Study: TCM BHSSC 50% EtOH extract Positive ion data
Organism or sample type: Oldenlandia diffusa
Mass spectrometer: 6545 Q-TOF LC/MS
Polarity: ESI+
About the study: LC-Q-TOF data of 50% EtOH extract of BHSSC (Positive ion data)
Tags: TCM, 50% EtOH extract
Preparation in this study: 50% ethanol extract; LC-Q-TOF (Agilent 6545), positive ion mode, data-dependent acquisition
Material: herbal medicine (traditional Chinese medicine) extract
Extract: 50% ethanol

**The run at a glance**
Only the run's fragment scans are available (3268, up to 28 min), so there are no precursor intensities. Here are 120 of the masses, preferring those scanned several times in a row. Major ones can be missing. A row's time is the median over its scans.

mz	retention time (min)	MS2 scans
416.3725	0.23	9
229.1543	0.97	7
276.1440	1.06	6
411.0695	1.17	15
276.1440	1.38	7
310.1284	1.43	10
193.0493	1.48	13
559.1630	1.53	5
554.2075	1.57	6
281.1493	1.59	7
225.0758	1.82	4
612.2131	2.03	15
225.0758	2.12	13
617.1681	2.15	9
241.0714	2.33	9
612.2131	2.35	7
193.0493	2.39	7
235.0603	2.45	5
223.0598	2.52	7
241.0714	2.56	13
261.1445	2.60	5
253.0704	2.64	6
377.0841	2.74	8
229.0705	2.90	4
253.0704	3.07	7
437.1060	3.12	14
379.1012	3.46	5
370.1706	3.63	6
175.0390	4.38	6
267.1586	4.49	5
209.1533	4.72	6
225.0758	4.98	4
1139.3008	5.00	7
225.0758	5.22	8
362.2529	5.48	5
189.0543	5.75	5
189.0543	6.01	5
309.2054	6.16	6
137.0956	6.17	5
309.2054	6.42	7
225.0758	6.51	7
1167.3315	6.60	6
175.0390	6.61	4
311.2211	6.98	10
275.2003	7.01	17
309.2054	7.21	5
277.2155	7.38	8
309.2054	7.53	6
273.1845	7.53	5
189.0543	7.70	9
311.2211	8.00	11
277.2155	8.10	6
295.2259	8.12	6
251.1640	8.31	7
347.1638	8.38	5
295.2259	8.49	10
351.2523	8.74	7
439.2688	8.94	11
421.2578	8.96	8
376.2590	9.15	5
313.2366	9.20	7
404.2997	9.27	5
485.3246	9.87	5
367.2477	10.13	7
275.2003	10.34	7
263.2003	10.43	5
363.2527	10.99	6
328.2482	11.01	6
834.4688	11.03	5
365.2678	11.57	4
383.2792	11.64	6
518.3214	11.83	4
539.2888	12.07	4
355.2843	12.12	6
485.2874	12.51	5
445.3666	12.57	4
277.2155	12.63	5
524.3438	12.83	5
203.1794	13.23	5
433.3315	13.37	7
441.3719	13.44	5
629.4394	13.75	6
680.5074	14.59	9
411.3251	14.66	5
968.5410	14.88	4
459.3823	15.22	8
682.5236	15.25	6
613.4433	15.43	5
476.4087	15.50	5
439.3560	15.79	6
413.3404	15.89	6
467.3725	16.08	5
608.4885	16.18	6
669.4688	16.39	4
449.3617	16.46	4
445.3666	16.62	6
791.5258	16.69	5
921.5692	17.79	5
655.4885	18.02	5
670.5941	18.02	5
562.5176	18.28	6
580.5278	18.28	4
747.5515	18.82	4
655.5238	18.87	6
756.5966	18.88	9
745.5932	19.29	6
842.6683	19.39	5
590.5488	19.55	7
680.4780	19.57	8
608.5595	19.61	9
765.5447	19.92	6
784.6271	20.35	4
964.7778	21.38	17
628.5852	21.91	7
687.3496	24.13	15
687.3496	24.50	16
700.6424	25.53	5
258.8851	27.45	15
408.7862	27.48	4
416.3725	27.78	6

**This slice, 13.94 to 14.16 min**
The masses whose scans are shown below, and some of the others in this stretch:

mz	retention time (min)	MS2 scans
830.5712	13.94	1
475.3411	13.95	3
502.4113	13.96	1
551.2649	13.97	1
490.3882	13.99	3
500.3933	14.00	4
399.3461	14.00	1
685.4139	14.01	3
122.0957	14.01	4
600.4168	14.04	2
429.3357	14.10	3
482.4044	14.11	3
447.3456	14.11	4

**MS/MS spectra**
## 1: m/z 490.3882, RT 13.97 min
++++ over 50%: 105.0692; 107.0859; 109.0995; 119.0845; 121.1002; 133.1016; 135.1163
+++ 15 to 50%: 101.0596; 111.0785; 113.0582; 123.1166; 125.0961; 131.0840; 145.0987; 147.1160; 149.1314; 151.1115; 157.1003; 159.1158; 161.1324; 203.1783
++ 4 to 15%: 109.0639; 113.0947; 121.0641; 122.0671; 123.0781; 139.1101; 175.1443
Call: Ion formula probably C30H52NO4+.
Peak formulas, by exact mass: 101.0596: C5H9O2+; 105.0692: C8H9+; 107.0859: C8H11+; 109.0639: C7H9O+; 113.0582: C6H9O2+; 113.0947: C7H13O+; 119.0845: C9H11+; 121.0641: C8H9O+; 123.1166: C9H15+; 125.0961: C8H13O+; 131.0840: C10H11+; 135.1163: C10H15+; 139.1101: C9H15O+; 147.1160: C11H15+; 149.1314: C11H17+; 151.1115: C10H15O+; 157.1003: C12H13+; 159.1158: C12H15+; 161.1324: C12H17+; 203.1783: C15H23+

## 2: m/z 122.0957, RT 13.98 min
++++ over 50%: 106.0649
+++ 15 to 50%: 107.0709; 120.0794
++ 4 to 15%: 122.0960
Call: Tentatively N,N-Dimethylaniline, CN(C)c1ccccc1 (C8H11N, [M+H]+). Class: Pyridines and derivatives.
Peak formulas, by exact mass: 106.0649: C7H8N+; 122.0960: C8H12N+ (precursor)
Ranked candidates for C8H11N [M+H]+: N,N-Dimethylaniline, CN(C)c1ccccc1, p=0.58; 2,4,6-Trimethylpyridine, Cc1cc(C)nc(C)c1, p=0.05; something else, p=0.37

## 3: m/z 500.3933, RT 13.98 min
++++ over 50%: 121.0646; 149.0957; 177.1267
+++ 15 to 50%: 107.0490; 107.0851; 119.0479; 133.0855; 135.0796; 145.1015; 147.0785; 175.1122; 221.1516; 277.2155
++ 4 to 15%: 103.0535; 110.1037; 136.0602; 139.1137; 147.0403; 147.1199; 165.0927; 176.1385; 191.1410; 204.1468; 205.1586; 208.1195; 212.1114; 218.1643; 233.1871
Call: Fragments with one fitting formula: 149.0957 C10H13O+, 135.0796 C9H11O+, 121.0646 C8H9O+, 107.0851 C8H11+, 107.0490 C7H7O+, 103.0535 C8H7+. No confident formula. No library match.

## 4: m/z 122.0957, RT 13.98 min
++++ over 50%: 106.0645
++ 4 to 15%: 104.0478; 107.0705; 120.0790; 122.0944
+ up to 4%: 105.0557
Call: Ion C8H12N+, likely [M+H]+ of C8H11N; structure open. A better scan would help confirm this.
Peak formulas, by exact mass: 106.0645: C7H8N+; 122.0944: C8H12N+ (precursor)
Ranked candidates for C8H11N [M+H]+: N,N-Dimethylaniline, CN(C)c1ccccc1, p=0.29; something else, p=0.71

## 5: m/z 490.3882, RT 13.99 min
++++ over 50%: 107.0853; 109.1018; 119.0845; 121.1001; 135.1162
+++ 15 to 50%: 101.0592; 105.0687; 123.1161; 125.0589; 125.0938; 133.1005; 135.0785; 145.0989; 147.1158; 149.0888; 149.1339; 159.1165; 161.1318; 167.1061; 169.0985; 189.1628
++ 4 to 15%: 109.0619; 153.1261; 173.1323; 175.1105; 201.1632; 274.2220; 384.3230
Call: The ion is C30H52NO4+.
Peak formulas, by exact mass: 101.0592: C5H9O2+; 105.0687: C8H9+; 107.0853: C8H11+; 119.0845: C9H11+; 123.1161: C9H15+; 125.0589: C7H9O2+; 135.1162: C10H15+; 147.1158: C11H15+; 153.1261: C10H17O+; 159.1165: C12H15+; 161.1318: C12H17+; 167.1061: C10H15O2+; 173.1323: C13H17+; 175.1105: C12H15O+; 189.1628: C14H21+; 201.1632: C15H21+; 384.3230: C26H42NO+

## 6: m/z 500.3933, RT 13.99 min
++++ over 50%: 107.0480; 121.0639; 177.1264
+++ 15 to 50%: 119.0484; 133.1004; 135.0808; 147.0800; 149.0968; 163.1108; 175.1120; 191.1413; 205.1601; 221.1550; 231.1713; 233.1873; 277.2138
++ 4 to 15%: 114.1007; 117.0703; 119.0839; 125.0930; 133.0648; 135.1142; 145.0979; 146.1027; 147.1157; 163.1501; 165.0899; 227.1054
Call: Fragments with one fitting formula: 163.1108 C11H15O+, 147.1157 C11H15+, 121.0639 C8H9O+. No confident formula. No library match.

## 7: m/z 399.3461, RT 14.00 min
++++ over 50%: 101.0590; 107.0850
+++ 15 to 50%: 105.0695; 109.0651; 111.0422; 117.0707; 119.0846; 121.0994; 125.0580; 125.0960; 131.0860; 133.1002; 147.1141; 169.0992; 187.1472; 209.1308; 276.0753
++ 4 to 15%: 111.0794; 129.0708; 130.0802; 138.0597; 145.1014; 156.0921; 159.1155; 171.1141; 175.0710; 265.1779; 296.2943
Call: Ion formula probably C24H47O4+.
Peak formulas, by exact mass: 101.0590: C5H9O2+; 105.0695: C8H9+; 107.0850: C8H11+; 109.0651: C7H9O+; 111.0794: C7H11O+; 119.0846: C9H11+; 125.0960: C8H13O+; 145.1014: C11H13+; 159.1155: C12H15+; 187.1472: C14H19+

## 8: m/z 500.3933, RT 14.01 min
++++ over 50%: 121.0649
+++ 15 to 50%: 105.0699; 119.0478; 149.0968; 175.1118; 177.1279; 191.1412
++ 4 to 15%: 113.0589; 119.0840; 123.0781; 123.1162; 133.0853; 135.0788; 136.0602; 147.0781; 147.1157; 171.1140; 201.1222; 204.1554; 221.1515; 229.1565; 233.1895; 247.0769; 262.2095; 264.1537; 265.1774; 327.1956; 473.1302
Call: Fragments with one fitting formula: 147.1157 C11H15+, 123.1162 C9H15+, 113.0589 C6H9O2+, 105.0699 C8H9+. No confident formula. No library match.

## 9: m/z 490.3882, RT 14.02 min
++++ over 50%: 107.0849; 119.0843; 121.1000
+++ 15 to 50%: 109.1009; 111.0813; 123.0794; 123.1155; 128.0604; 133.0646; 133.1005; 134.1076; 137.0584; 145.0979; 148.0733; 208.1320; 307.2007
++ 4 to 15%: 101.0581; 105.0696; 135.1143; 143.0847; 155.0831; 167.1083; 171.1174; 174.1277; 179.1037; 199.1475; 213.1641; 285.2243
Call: Ion formula probably C30H52NO4+.
Peak formulas, by exact mass: 105.0696: C8H9+; 107.0849: C8H11+; 109.1009: C8H13+; 119.0843: C9H11+; 123.0794: C8H11O+; 123.1155: C9H15+; 133.0646: C9H9O+; 134.1076: C10H14+•; 137.0584: C8H9O2+; 143.0847: C11H11+; 174.1277: C12H16N+; 199.1475: C15H19+; 208.1320: C12H18NO2+

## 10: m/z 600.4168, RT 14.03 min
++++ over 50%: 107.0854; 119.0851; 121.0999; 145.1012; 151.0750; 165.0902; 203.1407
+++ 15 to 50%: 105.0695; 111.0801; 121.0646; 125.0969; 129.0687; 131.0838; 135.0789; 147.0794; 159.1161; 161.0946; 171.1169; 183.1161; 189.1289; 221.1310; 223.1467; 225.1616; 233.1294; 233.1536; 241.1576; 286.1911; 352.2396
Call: Fragments with one fitting formula: 159.1161 C12H15+, 151.0750 C9H11O2+, 129.0687 C10H9+, 121.0646 C8H9O+, 119.0851 C9H11+, 111.0801 C7H11O+, 107.0854 C8H11+, 105.0695 C8H9+. No confident formula. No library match.

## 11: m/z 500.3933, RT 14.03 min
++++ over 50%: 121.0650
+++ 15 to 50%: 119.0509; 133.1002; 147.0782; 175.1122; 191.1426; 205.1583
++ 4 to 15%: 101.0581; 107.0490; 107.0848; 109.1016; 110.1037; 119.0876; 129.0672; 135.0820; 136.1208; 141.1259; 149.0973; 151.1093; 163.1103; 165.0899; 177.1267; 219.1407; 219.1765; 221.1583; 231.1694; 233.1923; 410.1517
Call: Fragments with one fitting formula: 107.0848 C8H11+, 107.0490 C7H7O+. No confident formula. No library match.

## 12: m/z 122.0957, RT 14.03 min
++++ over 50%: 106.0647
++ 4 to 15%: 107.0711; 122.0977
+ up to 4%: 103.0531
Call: Ion C8H12N+, likely [M+H]+ of C8H11N; structure open.
Peak formulas, by exact mass: 106.0647: C7H8N+
Ranked candidates for C8H11N [M+H]+: N,N-Dimethylaniline, CN(C)c1ccccc1, p=0.32; something else, p=0.68

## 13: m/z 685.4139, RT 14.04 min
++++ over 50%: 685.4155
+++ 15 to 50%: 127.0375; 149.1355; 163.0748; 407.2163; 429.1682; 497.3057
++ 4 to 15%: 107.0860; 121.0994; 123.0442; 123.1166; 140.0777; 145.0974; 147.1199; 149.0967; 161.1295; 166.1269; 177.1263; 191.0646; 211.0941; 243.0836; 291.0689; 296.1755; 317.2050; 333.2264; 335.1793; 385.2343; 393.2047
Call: Fragments with one fitting formula: 123.1166 C9H15+. No confident formula. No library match.

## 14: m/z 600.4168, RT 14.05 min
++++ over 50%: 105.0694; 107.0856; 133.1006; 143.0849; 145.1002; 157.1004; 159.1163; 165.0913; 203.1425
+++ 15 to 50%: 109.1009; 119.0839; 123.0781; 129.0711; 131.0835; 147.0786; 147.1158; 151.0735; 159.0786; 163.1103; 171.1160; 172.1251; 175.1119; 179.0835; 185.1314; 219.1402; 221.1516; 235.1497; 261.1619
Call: Fragments with one fitting formula: 171.1160 C13H15+, 159.1163 C12H15+, 157.1004 C12H13+, 147.1158 C11H15+, 145.1002 C11H13+, 143.0849 C11H11+, 109.1009 C8H13+, 107.0856 C8H11+, 105.0694 C8H9+. No confident formula. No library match.

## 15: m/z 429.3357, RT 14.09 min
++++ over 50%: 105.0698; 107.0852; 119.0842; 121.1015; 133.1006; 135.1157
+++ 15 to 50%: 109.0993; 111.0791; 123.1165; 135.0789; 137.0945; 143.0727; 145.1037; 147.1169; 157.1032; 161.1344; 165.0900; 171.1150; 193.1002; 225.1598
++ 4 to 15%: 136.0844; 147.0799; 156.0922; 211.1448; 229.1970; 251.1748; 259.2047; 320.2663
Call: The ion is C28H45O3+.
Peak formulas, by exact mass: 105.0698: C8H9+; 107.0852: C8H11+; 111.0791: C7H11O+; 119.0842: C9H11+; 123.1165: C9H15+; 135.0789: C9H11O+; 135.1157: C10H15+; 137.0945: C9H13O+; 147.0799: C10H11O+; 147.1169: C11H15+; 156.0922: C12H12+•; 165.0900: C10H13O2+; 171.1150: C13H15+; 193.1002: C15H13+; 259.2047: C18H27O+

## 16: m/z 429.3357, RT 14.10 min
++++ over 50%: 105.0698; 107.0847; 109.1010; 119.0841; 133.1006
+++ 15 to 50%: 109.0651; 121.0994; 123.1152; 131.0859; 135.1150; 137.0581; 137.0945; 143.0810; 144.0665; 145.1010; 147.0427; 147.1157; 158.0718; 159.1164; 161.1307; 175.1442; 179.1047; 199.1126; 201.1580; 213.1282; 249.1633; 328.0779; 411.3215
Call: The ion is C28H45O3+.
Peak formulas, by exact mass: 105.0698: C8H9+; 107.0847: C8H11+; 109.0651: C7H9O+; 109.1010: C8H13+; 119.0841: C9H11+; 137.0581: C8H9O2+; 137.0945: C9H13O+; 145.1010: C11H13+; 147.0427: C9H7O2+; 147.1157: C11H15+; 158.0718: C11H10O+•; 159.1164: C12H15+

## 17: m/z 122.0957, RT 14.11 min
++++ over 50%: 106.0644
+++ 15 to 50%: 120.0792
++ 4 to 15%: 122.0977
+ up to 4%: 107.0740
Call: Tentatively N,N-Dimethylaniline, CN(C)c1ccccc1 (C8H11N, [M+H]+). Class: Pyridines and derivatives.
Peak formulas, by exact mass: 106.0644: C7H8N+
Ranked candidates for C8H11N [M+H]+: N,N-Dimethylaniline, CN(C)c1ccccc1, p=0.57; 2,4,6-Trimethylpyridine, Cc1cc(C)nc(C)c1, p=0.05; something else, p=0.38

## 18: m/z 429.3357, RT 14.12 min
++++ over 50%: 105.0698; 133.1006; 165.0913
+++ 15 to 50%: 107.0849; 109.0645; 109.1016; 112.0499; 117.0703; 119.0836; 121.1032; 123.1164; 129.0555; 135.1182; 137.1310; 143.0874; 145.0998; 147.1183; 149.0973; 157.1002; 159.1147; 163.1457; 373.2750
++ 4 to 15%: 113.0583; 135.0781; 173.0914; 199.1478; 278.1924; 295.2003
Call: The ion is C28H45O3+.

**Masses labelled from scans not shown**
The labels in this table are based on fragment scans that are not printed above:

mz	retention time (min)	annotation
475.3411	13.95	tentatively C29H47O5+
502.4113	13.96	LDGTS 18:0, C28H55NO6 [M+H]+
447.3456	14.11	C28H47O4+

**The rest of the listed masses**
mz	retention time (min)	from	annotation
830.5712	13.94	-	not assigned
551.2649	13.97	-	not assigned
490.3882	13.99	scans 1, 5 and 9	tentatively C30H52NO4+
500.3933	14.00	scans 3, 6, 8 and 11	not assigned
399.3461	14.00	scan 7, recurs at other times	tentatively C24H47O4+ (perhaps background, or a peak's tail)
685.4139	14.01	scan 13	not assigned
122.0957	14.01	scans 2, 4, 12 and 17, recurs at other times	tentatively N,N-Dimethylaniline, C8H11N [M+H]+, usually a lab contaminant (perhaps background, or a peak's tail)
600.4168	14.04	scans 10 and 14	not assigned
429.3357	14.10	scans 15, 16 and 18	C28H45O3+
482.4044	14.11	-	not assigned